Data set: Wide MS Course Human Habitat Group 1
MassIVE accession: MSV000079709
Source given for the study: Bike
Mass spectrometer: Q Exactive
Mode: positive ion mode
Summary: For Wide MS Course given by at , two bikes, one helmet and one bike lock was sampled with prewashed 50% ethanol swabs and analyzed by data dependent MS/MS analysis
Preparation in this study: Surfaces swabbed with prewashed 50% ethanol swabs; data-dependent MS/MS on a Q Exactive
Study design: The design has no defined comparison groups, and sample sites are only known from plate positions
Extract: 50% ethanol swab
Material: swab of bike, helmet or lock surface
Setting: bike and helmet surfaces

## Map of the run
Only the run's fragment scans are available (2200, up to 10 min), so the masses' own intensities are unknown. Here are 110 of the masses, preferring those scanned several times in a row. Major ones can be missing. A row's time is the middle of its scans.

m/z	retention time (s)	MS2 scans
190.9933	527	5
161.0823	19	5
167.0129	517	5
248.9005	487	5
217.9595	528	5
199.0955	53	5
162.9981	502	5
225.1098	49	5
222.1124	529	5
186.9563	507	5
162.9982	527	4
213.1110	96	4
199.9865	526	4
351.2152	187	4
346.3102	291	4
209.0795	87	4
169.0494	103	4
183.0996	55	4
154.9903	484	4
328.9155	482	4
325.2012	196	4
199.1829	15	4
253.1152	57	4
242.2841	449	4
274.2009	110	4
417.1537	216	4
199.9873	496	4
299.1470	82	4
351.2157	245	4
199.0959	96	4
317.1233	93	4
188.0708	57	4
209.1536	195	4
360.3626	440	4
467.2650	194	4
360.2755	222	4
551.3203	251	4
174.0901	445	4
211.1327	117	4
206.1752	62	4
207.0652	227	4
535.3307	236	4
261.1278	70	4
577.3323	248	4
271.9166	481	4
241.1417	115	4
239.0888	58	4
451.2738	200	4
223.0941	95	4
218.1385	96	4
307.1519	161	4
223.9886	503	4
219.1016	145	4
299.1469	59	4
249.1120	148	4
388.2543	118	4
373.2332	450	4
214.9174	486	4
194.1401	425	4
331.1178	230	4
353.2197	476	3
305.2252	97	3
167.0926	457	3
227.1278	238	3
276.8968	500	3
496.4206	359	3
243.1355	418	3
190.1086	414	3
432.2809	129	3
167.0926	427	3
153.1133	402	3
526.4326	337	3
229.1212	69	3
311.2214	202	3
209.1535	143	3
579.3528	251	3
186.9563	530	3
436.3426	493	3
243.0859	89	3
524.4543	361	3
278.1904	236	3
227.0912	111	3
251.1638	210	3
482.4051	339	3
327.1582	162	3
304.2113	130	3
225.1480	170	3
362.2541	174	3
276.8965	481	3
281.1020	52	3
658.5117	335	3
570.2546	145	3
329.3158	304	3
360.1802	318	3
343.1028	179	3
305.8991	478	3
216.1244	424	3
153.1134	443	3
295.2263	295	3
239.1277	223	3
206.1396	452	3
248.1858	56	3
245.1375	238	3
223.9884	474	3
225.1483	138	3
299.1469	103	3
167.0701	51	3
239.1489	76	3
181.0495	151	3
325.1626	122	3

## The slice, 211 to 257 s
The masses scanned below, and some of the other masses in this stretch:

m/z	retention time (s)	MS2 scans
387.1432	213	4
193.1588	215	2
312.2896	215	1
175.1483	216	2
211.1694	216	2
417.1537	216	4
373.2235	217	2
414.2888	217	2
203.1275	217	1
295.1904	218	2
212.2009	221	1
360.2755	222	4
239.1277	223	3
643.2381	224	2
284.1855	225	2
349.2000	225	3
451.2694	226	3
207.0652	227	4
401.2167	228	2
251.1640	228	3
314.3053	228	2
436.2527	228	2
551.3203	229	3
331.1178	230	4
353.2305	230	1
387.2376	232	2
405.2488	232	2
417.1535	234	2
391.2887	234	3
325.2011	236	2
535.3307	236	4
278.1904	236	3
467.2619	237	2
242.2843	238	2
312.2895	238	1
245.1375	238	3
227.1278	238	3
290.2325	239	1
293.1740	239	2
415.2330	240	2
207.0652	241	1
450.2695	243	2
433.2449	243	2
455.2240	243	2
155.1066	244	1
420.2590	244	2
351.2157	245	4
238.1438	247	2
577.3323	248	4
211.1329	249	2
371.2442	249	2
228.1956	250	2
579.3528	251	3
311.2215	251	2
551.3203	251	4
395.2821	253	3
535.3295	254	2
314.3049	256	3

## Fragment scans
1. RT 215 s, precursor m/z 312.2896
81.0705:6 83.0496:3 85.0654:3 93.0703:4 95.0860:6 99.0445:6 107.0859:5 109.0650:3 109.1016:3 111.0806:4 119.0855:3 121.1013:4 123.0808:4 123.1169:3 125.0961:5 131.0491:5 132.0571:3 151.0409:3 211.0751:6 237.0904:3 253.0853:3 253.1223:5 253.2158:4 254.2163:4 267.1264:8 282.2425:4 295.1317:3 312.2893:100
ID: Ion formula probably C19H38NO2+.
Annotated peaks: 312.2893 C19H38NO2+ (precursor); 282.2425 C17H32NO2+ (C2H6 lost); 253.2158 C16H29O2+ (C3H9N lost); 123.1169 C9H15+ (C10H23NO2 lost); 119.0855 C9H11+; 111.0806 C7H11O+; 109.1016 C8H13+; 109.0650 C7H9O+; 107.0859 C8H11+; 99.0445 C5H7O2+; 95.0860 C7H11+; 93.0703 C7H9+; 85.0654 C5H9O+; 83.0496 C5H7O+; 81.0705 C6H9+

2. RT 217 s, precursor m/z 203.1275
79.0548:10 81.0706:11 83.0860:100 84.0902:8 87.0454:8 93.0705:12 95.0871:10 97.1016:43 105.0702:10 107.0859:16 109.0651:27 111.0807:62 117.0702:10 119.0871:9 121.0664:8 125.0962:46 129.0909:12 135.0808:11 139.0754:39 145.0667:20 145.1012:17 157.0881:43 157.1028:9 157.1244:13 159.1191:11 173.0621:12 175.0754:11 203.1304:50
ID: Formula candidates: C10H19O4+ 0.89. If right, neutral C10H18O4, [M+H]+. If C10H19O4+: fragment formulas: 139.0754 C8H11O2+, 129.0909 C7H13O2+, 117.0702 C9H9+, 111.0807 C7H11O+, 109.0651 C7H9O+, 107.0859 C8H11+, 105.0702 C8H9+, 97.1016 C7H13+, 93.0705 C7H9+, 83.0860 C6H11+, 81.0706 C6H9+, 79.0548 C6H7+. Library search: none. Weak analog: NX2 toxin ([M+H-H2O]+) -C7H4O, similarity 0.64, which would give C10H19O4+.

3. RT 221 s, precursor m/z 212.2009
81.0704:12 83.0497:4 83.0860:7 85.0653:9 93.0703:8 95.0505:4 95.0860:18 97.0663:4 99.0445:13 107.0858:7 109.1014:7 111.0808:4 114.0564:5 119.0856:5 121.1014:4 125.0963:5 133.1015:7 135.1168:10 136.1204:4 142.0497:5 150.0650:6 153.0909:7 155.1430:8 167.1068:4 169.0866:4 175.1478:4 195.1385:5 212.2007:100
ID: Composition C13H26NO+; not identified further.

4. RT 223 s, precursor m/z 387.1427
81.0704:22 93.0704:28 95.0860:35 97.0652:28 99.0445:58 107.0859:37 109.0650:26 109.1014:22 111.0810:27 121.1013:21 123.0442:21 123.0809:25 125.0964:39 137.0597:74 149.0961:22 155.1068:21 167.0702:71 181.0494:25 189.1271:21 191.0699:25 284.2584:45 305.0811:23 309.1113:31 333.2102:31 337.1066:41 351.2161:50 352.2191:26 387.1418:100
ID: Small ions: 155.1068 C9H15O2+, 149.0961 C10H13O+, 123.0442 C7H7O2+, 111.0810 C7H11O+, 109.1014 C8H13+, 109.0650 C7H9O+, 107.0859 C8H11+, 99.0445 C5H7O2+, 97.0652 C6H9O+, 95.0860 C7H11+, 93.0704 C7H9+, 81.0704 C6H9+. Formula candidates: C21H23O7+ 0.35. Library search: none.

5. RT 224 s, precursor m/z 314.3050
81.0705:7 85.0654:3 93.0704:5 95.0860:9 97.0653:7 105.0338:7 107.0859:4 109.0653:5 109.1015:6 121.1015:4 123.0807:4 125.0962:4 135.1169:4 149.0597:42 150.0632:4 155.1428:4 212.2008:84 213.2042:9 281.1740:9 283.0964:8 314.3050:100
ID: Likely formula C19H39NO2 ([M+H]+, ion C19H40NO2+).
Annotated peaks: 314.3050 C19H40NO2+ (precursor); 212.2008 C13H26NO+ (C6H14O lost); 155.1428 C10H19O+ (C9H21NO lost); 135.1169 C10H15+; 109.1015 C8H13+; 109.0653 C7H9O+; 107.0859 C8H11+; 97.0653 C6H9O+; 95.0860 C7H11+; 93.0704 C7H9+; 85.0654 C5H9O+; 81.0705 C6H9+

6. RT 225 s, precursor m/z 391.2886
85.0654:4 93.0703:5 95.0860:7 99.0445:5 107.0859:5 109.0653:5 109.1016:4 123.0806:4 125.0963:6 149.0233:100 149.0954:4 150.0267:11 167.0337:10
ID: Small ions: 107.0859 C8H11+, 99.0445 C5H7O2+, 95.0860 C7H11+. Formula candidates: C21H43O4S+ 0.12. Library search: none.

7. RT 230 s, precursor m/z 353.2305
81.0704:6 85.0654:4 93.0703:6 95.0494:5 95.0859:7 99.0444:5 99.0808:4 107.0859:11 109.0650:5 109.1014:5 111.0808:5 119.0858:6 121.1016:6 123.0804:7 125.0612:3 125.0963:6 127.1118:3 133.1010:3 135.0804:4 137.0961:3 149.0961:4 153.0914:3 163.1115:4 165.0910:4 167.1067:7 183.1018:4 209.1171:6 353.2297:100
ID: Small ions: 149.0961 C10H13O+, 137.0961 C9H13O+, 133.1010 C10H13+, 127.1118 C8H15O+, 119.0858 C9H11+, 111.0808 C7H11O+, 109.1014 C8H13+, 109.0650 C7H9O+, 107.0859 C8H11+, 99.0808 C6H11O+, 99.0444 C5H7O2+, 95.0859 C7H11+, 95.0494 C6H7O+, 93.0703 C7H9+, 85.0654 C5H9O+, 81.0704 C6H9+. Formula: undetermined. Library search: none.

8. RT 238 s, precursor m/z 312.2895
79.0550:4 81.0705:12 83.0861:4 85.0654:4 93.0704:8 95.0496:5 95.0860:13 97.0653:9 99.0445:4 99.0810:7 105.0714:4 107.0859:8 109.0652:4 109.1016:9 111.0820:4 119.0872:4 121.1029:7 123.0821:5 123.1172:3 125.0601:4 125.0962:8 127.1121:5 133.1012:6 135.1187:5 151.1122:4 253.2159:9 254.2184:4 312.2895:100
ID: Likely formula C19H38NO2 ([M]+, ion C19H38NO2+).
Annotated peaks: 312.2895 C19H38NO2+ (precursor); 253.2159 C16H29O2+ (C3H9N lost); 151.1122 C10H15O+; 133.1012 C10H13+; 127.1121 C8H15O+ (C11H23NO lost); 125.0601 C7H9O2+; 123.1172 C9H15+ (C10H23NO2 lost); 109.1016 C8H13+; 109.0652 C7H9O+; 107.0859 C8H11+; 99.0810 C6H11O+; 99.0445 C5H7O2+; 97.0653 C6H9O+; 95.0860 C7H11+; 95.0496 C6H7O+; 93.0704 C7H9+; 85.0654 C5H9O+; 83.0861 C6H11+; 81.0705 C6H9+; 79.0550 C6H7+

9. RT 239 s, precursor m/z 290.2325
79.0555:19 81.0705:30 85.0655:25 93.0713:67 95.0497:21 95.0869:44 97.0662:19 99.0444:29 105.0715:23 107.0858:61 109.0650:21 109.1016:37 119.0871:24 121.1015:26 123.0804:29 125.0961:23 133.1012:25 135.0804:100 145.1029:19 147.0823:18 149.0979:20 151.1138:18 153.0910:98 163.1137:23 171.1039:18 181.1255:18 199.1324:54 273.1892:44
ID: Small ions: 85.0655 C5H9O+, 81.0705 C6H9+. Formula: undetermined. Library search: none.

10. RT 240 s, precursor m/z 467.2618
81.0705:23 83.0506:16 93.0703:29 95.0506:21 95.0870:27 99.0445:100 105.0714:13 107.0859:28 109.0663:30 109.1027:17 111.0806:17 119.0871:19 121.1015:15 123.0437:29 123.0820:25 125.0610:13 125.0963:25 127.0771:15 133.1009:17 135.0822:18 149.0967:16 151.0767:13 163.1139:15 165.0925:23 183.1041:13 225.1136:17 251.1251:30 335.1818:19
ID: Small ions: 149.0967 C10H13O+, 133.1009 C10H13+, 111.0806 C7H11O+, 107.0859 C8H11+, 99.0445 C5H7O2+, 93.0703 C7H9+, 81.0705 C6H9+. Formula: undetermined. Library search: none.

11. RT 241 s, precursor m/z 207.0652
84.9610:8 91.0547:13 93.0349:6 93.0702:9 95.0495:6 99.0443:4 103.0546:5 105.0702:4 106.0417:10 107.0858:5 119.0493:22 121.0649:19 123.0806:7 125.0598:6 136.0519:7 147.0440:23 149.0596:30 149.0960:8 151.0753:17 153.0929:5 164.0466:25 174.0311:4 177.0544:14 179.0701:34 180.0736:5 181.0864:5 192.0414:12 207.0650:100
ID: Composition C11H11O4+; not identified further.
Annotated peaks: 207.0650 C11H11O4+ (precursor); 192.0414 C10H8O4+•; 179.0701 C10H11O3+ (CO lost); 177.0544 C10H9O3+ (CH2O lost); 174.0311 C10H6O3+•; 164.0466 C9H8O3+•; 151.0753 C9H11O2+ (C2O2 lost); 149.0596 C9H9O2+ (C2H2O2 lost); 147.0440 C9H7O2+ (C2H4O2 lost); 136.0519 C8H8O2+•; 125.0598 C7H9O2+ (C4H2O2 lost); 121.0649 C8H9O+ (C3H2O3 lost); 119.0493 C8H7O+ (C3H4O3 lost); 107.0858 C8H11+ (C3O4 lost); 106.0417 C7H6O+•; 105.0702 C8H9+ (C3H2O4 lost); 103.0546 C8H7+ (C3H4O4 lost); 99.0443 C5H7O2+ (C6H4O2 lost); 95.0495 C6H7O+ (C5H4O3 lost); 93.0702 C7H9+ (C4H2O4 lost); 91.0547 C7H7+ (C4H4O4 lost)

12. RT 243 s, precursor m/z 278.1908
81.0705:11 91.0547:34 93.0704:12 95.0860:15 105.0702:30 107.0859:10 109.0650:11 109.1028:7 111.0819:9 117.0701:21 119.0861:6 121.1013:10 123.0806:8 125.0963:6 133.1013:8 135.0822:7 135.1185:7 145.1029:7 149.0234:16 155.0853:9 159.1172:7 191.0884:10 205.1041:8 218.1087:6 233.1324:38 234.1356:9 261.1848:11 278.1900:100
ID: Composition C20H24N+; not identified further.
Annotated peaks: 278.1900 C20H24N+ (precursor); 233.1324 C18H17+ (C2H7N lost); 218.1087 C17H14+•; 159.1172 C12H15+ (C8H9N lost); 155.0853 C12H11+ (C8H13N lost); 133.1013 C10H13+ (C10H11N lost); 119.0861 C9H11+ (C11H13N lost); 117.0701 C9H9+ (C11H15N lost); 107.0859 C8H11+ (C12H13N lost); 105.0702 C8H9+ (C12H15N lost); 95.0860 C7H11+ (C13H13N lost); 93.0704 C7H9+ (C13H15N lost); 91.0547 C7H7+ (C13H17N lost); 81.0705 C6H9+ (C14H15N lost)

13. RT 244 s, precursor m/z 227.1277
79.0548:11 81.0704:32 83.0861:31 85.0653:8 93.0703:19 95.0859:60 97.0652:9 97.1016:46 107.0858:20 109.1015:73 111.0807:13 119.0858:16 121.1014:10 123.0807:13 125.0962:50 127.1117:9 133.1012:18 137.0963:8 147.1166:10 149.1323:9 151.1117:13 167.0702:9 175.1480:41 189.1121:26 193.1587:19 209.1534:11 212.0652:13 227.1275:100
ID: Composition C12H19O4+; not identified further. Possibly formed in the source.
Annotated peaks: 227.1275 C12H19O4+ (precursor); 189.1121 C9H17O4+ (C3H2 lost); 167.0702 C9H11O3+ (C3H8O lost); 151.1117 C10H15O+ (C2H4O3 lost); 149.1323 C11H17+ (CH2O4 lost); 147.1166 C11H15+ (CH4O4 lost); 137.0963 C9H13O+ (C3H6O3 lost); 133.1012 C10H13+ (C2H6O4 lost); 127.1117 C8H15O+ (C4H4O3 lost); 119.0858 C9H11+ (C3H8O4 lost); 111.0807 C7H11O+ (C5H8O3 lost); 109.1015 C8H13+ (C4H6O4 lost); 107.0858 C8H11+ (C4H8O4 lost); 97.1016 C7H13+ (C5H6O4 lost); 97.0652 C6H9O+ (C6H10O3 lost); 95.0859 C7H11+ (C5H8O4 lost); 93.0703 C7H9+ (C5H10O4 lost); 85.0653 C5H9O+ (C7H10O3 lost); 83.0861 C6H11+ (C6H8O4 lost); 81.0704 C6H9+ (C6H10O4 lost); 79.0548 C6H7+ (C6H12O4 lost)

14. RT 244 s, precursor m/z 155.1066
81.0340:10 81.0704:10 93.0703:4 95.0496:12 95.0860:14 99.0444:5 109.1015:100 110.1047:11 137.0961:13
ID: Composition C9H15O2+; not identified further.
Annotated peaks: 137.0961 C9H13O+ (H2O lost); 109.1015 C8H13+ (CH2O2 lost); 99.0444 C5H7O2+ (C4H8 lost); 95.0860 C7H11+ (C2H4O2 lost); 95.0496 C6H7O+ (C3H8O lost); 93.0703 C7H9+ (C2H6O2 lost); 81.0704 C6H9+ (C3H6O2 lost); 81.0340 C5H5O+ (C4H10O lost)

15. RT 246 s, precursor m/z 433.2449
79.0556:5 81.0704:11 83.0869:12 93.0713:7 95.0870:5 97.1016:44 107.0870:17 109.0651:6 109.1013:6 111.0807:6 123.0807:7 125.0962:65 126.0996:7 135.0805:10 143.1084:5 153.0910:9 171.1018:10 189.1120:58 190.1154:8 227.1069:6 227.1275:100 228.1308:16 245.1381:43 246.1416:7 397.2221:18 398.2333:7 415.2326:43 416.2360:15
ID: Ion formula probably C21H37O9+.
Annotated peaks: 415.2326 C21H35O8+ (H2O lost); 397.2221 C21H33O7+ (2 H2O lost); 245.1381 C12H21O5+ (C9H16O4 lost); 227.1275 C12H19O4+; 227.1069 C15H15O2+; 189.1120 C9H17O4+; 171.1018 C9H15O3+; 153.0910 C9H13O2+; 111.0807 C7H11O+; 109.1013 C8H13+; 109.0651 C7H9O+; 97.1016 C7H13+; 81.0704 C6H9+

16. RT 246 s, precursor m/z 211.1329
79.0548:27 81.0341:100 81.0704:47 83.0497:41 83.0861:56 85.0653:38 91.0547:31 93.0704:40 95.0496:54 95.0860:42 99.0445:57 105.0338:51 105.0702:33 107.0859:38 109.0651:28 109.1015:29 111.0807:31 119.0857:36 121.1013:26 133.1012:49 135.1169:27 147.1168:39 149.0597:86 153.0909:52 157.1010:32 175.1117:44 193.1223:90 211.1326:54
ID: Composition C12H19O3+; not identified further.
Annotated peaks: 211.1326 C12H19O3+ (precursor); 193.1223 C12H17O2+ (H2O lost); 175.1117 C12H15O+ (2 H2O lost); 157.1010 C12H13+ (3 H2O lost); 153.0909 C9H13O2+ (C3H6O lost); 149.0597 C9H9O2+; 147.1168 C11H15+ (CH2O2 + H2O lost); 135.1169 C10H15+ (C2H4O3 lost); 133.1012 C10H13+ (C2H6O3 lost); 119.0857 C9H11+ (C3H8O3 lost); 111.0807 C7H11O+ (C5H8O2 lost); 109.1015 C8H13+ (C4H6O3 lost); 109.0651 C7H9O+ (C5H10O2 lost); 107.0859 C8H11+ (C4H8O3 lost); 105.0702 C8H9+ (C4H10O3 lost); 105.0338 C7H5O+; 99.0445 C5H7O2+ (C7H12O lost); 95.0860 C7H11+ (C5H8O3 lost); 95.0496 C6H7O+ (C6H12O2 lost); 93.0704 C7H9+ (C5H10O3 lost); 91.0547 C7H7+ (C5H12O3 lost); 85.0653 C5H9O+ (C7H10O2 lost); 83.0861 C6H11+ (C6H8O3 lost); 83.0497 C5H7O+ (C7H12O2 lost); 81.0704 C6H9+ (C6H10O3 lost); 81.0341 C5H5O+ (C7H14O2 lost); 79.0548 C6H7+ (C6H12O3 lost)

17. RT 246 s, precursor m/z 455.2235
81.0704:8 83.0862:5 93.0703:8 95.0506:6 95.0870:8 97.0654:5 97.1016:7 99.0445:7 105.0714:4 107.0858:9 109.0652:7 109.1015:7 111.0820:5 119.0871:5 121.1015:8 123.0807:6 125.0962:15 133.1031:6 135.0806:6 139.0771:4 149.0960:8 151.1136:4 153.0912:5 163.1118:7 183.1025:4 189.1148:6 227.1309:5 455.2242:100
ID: Ion formula probably C21H36NaO9+.
Annotated peaks: 455.2242 C21H36NaO9+ (precursor); 183.1025 C10H15O3+; 163.1118 C11H15O+; 153.0912 C9H13O2+; 149.0960 C10H13O+; 109.1015 C8H13+; 109.0652 C7H9O+; 107.0858 C8H11+; 99.0445 C5H7O2+; 97.1016 C7H13+; 97.0654 C6H9O+; 93.0703 C7H9+; 83.0862 C6H11+; 81.0704 C6H9+

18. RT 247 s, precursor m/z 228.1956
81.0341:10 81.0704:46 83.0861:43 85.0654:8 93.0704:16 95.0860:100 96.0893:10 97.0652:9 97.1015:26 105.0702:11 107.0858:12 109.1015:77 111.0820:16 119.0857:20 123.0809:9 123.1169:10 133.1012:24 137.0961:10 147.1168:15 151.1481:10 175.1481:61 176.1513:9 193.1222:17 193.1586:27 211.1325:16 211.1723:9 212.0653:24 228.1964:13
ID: Composition C13H26NO2+; not identified further. Likely class: Fatty Acyls.
Annotated peaks: 228.1964 C13H26NO2+ (precursor); 193.1586 C13H21O+ (H2O + NH3 lost); 175.1481 C13H19+ (2 H2O + NH3 lost); 151.1481 C11H19+ (C2H7NO2 lost); 147.1168 C11H15+; 133.1012 C10H13+; 123.1169 C9H15+ (C4H11NO2 lost); 119.0857 C9H11+; 109.1015 C8H13+ (C5H13NO2 lost); 107.0858 C8H11+; 105.0702 C8H9+; 97.1015 C7H13+ (C6H13NO2 lost); 97.0652 C6H9O+ (C7H17NO lost); 95.0860 C7H11+ (C6H15NO2 lost); 93.0704 C7H9+; 85.0654 C5H9O+ (C8H17NO lost); 83.0861 C6H11+ (C7H15NO2 lost); 81.0704 C6H9+ (C7H17NO2 lost); 81.0341 C5H5O+

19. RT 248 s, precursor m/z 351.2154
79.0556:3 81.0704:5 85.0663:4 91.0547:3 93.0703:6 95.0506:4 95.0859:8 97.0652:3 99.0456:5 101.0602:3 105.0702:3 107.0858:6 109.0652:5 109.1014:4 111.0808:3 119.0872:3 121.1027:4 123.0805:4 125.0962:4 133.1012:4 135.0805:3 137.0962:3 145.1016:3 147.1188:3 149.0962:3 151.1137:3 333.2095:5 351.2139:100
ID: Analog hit: FA 18:3;O2 | [M+H-H2O]+ | delta +58.0055 | +C2H2O2. Ion formula C20H31O5+. Treat the relationship as a lead only.
Annotated peaks: 351.2139 C20H31O5+ (precursor); 149.0962 C10H13O+; 145.1016 C11H13+; 137.0962 C9H13O+; 133.1012 C10H13+; 111.0808 C7H11O+; 109.1014 C8H13+; 109.0652 C7H9O+; 107.0858 C8H11+; 105.0702 C8H9+; 97.0652 C6H9O+; 95.0859 C7H11+; 93.0703 C7H9+; 91.0547 C7H7+; 81.0704 C6H9+

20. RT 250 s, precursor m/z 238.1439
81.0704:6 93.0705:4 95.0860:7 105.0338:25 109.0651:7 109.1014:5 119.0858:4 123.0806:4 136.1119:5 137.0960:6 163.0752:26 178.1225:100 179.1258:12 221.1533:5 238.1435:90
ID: Composition C13H20NO3+; not identified further.
Annotated peaks: 238.1435 C13H20NO3+ (precursor); 178.1225 C11H16NO+ (C2H4O2 lost); 163.0752 C10H11O2+ (C3H9NO lost); 137.0960 C9H13O+ (C4H7NO2 lost); 136.1119 C9H14N+ (C4H6O3 lost); 119.0858 C9H11+ (C4H9NO3 lost); 109.1014 C8H13+ (C5H7NO3 lost); 109.0651 C7H9O+ (C6H11NO2 lost); 105.0338 C7H5O+ (C6H15NO2 lost); 95.0860 C7H11+ (C6H9NO3 lost); 93.0705 C7H9+ (C6H11NO3 lost); 81.0704 C6H9+ (C7H11NO3 lost)

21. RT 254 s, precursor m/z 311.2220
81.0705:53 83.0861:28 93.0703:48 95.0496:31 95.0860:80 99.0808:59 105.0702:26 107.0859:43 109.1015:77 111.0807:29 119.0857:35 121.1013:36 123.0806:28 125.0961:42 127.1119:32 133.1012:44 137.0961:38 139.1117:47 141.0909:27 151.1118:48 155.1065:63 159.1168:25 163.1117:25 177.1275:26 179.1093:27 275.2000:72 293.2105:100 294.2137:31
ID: Ion formula probably C18H31O4+.
Annotated peaks: 293.2105 C18H29O3+ (H2O lost); 275.2000 C18H27O2+ (2 H2O lost); 177.1275 C12H17O+ (C6H14O3 lost); 163.1117 C11H15O+ (C7H16O3 lost); 159.1168 C12H15+; 155.1065 C9H15O2+ (C9H16O2 lost); 151.1118 C10H15O+ (C8H16O3 lost); 141.0909 C8H13O2+ (C10H18O2 lost); 139.1117 C9H15O+ (C9H16O3 lost); 137.0961 C9H13O+ (C9H18O3 lost); 133.1012 C10H13+ (C8H18O4 lost); 127.1119 C8H15O+ (C10H16O3 lost); 119.0857 C9H11+ (C9H20O4 lost); 111.0807 C7H11O+; 109.1015 C8H13+; 107.0859 C8H11+; 105.0702 C8H9+; 99.0808 C6H11O+; 95.0860 C7H11+; 95.0496 C6H7O+; 93.0703 C7H9+; 83.0861 C6H11+; 81.0705 C6H9+

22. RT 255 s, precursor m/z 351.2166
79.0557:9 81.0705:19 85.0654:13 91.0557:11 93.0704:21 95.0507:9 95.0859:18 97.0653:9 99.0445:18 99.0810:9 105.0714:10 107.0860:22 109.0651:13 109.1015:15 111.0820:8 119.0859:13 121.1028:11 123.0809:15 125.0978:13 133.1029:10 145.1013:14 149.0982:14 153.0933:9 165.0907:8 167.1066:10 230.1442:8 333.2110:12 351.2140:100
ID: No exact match. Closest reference: FA 18:3;O2 ([M+H-H2O]+ 293.2111), shifted by +58.0055 (+C2H2O2). Ion formula C20H31O5+. Treat the relationship as a lead only.
Annotated peaks: 351.2140 C20H31O5+ (precursor); 167.1066 C10H15O2+ (C10H16O3 lost); 165.0907 C10H13O2+ (C10H18O3 lost); 145.1013 C11H13+; 119.0859 C9H11+; 109.1015 C8H13+; 109.0651 C7H9O+; 107.0860 C8H11+; 97.0653 C6H9O+; 95.0859 C7H11+; 93.0704 C7H9+; 85.0654 C5H9O+; 81.0705 C6H9+

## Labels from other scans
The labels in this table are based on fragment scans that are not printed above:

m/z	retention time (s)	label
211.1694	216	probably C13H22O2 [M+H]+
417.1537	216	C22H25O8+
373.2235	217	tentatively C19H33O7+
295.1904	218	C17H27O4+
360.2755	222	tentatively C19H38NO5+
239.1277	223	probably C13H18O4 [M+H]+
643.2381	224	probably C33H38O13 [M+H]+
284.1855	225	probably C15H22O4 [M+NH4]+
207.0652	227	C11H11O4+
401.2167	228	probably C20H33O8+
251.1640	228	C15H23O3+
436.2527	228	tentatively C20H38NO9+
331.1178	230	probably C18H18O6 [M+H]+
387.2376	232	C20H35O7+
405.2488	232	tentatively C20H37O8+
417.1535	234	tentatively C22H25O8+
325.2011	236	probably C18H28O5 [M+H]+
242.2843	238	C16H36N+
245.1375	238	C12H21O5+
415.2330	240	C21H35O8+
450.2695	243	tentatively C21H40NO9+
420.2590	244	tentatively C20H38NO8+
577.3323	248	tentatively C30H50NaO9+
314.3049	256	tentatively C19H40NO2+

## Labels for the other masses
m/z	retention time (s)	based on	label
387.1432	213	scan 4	unassigned
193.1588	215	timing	probably [M+H-H2O]+ of the molecule that gives 211.1694 (C13H22O2)
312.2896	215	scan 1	tentatively C19H38NO2+
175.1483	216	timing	probably [M+H-2H2O]+ of the molecule that gives 211.1694 (C13H22O2)
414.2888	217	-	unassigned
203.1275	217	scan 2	unassigned
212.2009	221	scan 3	probably C13H26NO+
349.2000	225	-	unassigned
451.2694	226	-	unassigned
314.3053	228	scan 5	probably C19H39NO2 [M+H]+
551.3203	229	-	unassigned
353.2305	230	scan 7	unassigned
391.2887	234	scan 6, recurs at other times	unassigned (perhaps background, or a peak's tail)
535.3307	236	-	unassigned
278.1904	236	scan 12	C20H24N+
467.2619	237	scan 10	unassigned
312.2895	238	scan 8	probably C19H38NO2 [M]+
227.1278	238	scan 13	C12H19O4+
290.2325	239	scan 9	unassigned
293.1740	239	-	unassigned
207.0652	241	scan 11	C11H11O4+
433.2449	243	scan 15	tentatively C21H37O9+
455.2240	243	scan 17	tentatively C21H36NaO9+
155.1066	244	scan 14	C9H15O2+
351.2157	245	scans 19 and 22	C20H31O5+
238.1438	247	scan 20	C13H20NO3+
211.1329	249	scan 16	C12H19O3+
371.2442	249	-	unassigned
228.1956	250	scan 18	C13H26NO2+
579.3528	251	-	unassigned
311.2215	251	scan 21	tentatively C18H31O4+
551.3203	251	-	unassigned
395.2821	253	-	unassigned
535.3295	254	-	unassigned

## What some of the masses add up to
- At 216 s, 3 masses probably come from one molecule, C13H22O2: 211.1694 [M+H]+, 193.1588 [M+H-H2O]+ and 175.1483 [M+H-2H2O]+.